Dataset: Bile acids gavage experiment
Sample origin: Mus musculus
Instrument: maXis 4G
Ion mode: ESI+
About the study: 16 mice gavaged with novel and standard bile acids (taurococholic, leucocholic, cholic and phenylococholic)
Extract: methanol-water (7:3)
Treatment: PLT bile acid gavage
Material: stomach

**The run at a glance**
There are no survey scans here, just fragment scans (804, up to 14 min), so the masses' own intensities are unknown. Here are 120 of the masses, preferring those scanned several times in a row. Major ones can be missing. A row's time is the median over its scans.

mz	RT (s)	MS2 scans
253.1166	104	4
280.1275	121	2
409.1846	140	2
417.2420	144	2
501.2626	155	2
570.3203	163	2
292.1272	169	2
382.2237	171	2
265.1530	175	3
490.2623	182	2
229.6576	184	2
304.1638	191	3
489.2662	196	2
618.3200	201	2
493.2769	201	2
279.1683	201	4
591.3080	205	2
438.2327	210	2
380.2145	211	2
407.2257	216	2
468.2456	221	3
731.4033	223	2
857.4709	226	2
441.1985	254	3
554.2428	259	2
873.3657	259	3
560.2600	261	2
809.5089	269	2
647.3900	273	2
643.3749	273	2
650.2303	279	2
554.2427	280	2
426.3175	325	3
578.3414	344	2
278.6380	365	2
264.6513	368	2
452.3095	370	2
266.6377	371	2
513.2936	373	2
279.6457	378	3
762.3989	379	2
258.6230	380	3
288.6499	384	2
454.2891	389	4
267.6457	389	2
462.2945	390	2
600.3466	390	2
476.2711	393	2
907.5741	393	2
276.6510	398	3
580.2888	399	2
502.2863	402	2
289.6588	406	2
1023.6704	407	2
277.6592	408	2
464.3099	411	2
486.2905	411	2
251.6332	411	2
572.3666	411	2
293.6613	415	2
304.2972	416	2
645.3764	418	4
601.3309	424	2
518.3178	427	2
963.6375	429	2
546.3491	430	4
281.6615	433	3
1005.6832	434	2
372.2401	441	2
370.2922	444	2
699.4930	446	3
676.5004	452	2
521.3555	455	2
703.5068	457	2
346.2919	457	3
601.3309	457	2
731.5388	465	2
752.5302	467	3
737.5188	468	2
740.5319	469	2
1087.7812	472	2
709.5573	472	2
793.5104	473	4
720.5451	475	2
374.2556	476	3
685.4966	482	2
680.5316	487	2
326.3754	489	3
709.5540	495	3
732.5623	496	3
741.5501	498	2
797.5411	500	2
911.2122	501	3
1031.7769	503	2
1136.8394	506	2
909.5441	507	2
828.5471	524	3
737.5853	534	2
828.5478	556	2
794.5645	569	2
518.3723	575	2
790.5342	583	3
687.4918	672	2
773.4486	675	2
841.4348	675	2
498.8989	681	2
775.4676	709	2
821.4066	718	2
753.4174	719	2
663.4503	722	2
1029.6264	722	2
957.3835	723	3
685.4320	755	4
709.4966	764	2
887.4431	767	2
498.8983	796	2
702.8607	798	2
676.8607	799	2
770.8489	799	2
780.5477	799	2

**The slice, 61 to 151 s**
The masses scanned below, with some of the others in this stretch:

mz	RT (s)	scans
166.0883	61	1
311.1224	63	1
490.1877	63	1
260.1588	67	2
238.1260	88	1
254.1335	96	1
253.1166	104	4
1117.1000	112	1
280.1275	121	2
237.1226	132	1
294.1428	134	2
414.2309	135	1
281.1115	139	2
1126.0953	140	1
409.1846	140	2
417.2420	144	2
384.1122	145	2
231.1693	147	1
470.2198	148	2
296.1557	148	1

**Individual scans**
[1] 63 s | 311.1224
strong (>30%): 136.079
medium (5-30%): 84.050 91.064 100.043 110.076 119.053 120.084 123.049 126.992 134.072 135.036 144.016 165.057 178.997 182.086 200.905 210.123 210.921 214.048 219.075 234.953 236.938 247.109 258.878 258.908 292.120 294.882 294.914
Tentative composition C14H19N2O6+. A better scan would help confirm this. Much of the strong signal is not assigned to this ion.

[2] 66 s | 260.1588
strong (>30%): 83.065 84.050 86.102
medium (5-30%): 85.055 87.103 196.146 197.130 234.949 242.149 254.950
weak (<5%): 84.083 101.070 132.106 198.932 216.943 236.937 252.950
Peaks explained: 242.149 C11H20N3O3+, 101.070 C4H9N2O+. Ion C11H22N3O4+, likely [M+H]+ of C11H21N3O4; structure open. Much of the strong signal is not assigned to this ion.

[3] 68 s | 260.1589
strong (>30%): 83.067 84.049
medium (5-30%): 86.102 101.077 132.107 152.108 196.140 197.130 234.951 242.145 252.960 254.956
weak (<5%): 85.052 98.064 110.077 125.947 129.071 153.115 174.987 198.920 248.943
Fragment formulas: 197.130 C10H17N2O2+, 152.108 C9H14NO+, 129.071 C10H9+. Ion C11H22N3O4+, likely [M+H]+ of C11H21N3O4; structure open. Much of the strong signal is not assigned to this ion.

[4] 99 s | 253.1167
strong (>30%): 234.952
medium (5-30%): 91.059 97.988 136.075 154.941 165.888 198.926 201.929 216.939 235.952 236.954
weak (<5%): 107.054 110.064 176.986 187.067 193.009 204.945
Assigned product ions: 136.075 C8H10NO+, 97.988 C3NO3+. Tentative composition C12H17N2O4+. Much of the strong signal is not assigned to this ion.

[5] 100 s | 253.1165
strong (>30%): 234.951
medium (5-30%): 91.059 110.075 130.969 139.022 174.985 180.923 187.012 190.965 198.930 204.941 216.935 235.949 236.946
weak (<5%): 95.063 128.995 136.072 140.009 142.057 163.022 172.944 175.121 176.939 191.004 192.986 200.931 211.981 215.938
Tentative composition C12H17N2O4+. A better scan would help confirm this. Much of the strong signal is not assigned to this ion.

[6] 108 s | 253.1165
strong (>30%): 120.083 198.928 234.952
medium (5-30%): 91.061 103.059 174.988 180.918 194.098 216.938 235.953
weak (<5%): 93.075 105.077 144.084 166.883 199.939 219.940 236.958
Tentative composition C12H17N2O4+. A better scan would help confirm this. Much of the strong signal is not assigned to this ion.

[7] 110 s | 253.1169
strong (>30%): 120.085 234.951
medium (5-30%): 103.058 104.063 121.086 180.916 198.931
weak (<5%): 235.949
The ion is C12H17N2O4+. A better scan would help confirm this. Much of the strong signal is not assigned to this ion.

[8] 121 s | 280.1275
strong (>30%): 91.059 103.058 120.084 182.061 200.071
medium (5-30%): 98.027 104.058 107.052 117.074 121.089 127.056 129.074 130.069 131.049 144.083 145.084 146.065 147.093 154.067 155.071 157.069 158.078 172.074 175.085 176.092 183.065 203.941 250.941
The ion is C13H18N3O4+. A better scan would help confirm this. Much of the strong signal is not assigned to this ion.

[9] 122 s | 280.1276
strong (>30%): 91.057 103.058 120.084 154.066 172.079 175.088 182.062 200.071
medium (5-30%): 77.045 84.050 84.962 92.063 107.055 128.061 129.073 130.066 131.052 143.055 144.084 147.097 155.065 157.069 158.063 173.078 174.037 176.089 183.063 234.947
The ion is C13H18N3O4+. A better scan would help confirm this. Much of the strong signal is not assigned to this ion.

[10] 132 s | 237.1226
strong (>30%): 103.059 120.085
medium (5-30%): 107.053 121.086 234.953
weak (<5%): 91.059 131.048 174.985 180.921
The ion is C12H17N2O3+. A better scan would help confirm this. Much of the strong signal is not assigned to this ion.

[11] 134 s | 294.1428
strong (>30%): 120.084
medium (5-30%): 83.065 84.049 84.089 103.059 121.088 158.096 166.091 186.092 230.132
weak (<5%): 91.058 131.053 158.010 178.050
The ion is C14H20N3O4+. A better scan would help confirm this. Much of the strong signal is not assigned to this ion.

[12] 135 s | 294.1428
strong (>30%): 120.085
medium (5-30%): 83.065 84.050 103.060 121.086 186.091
Ion C14H20N3O4+, likely [M+H]+ of C14H19N3O4; structure open. Much of the strong signal is not assigned to this ion.

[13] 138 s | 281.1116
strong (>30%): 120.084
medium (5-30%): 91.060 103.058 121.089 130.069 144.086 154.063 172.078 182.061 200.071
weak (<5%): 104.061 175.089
The ion is C13H17N2O5+. A better scan would help confirm this. Much of the strong signal is not assigned to this ion.

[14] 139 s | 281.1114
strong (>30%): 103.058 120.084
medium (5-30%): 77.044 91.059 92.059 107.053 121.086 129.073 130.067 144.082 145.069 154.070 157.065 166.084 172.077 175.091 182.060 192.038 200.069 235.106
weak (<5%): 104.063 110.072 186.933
Peaks explained: 182.060 C12H8NO+, 172.077 C11H10NO+. Ion C13H17N2O5+, likely [M+H]+ of C13H16N2O5; structure open. Much of the strong signal is not assigned to this ion.

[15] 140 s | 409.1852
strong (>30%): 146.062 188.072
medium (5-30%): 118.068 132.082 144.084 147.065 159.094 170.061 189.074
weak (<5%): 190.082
The ion is C22H25N4O4+. A better scan would help confirm this.

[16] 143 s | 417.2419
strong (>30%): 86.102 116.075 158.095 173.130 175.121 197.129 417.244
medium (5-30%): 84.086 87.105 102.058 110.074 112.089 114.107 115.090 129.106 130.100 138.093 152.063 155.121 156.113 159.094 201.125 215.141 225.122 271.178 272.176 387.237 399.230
The ion is C17H33N6O6+. A better scan would help confirm this.

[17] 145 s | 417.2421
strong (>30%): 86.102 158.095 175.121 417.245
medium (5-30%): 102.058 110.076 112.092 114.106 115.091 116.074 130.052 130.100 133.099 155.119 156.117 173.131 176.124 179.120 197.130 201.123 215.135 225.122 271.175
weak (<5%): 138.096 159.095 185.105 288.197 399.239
The ion is C17H33N6O6+. A better scan would help confirm this.

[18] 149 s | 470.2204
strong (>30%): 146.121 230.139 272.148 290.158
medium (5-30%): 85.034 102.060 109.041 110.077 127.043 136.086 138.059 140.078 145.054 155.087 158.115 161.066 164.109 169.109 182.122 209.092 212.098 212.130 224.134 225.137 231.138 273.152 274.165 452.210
The ion is C19H36NO12+. A better scan would help confirm this.

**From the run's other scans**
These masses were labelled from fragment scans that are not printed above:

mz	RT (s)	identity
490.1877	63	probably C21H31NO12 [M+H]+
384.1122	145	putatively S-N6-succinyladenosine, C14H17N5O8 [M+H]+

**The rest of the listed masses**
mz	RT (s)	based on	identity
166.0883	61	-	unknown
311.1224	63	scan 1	tentatively C14H19N2O6+ (the spectrum may be mixed)
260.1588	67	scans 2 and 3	probably C11H21N3O4 [M+H]+ (the spectrum may be mixed)
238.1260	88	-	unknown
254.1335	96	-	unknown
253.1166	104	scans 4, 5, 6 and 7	tentatively C12H17N2O4+ (the spectrum may be mixed)
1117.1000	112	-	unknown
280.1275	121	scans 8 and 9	probably C13H18N3O4+ (the spectrum may be mixed)
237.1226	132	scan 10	probably C12H17N2O3+ (the spectrum may be mixed)
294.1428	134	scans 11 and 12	probably C14H19N3O4 [M+H]+ (the spectrum may be mixed)
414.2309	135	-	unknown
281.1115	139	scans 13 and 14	probably C13H16N2O5 [M+H]+ (the spectrum may be mixed)
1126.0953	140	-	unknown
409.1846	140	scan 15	probably C22H25N4O4+
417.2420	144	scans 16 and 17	probably C17H33N6O6+
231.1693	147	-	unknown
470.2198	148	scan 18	probably C19H36NO12+
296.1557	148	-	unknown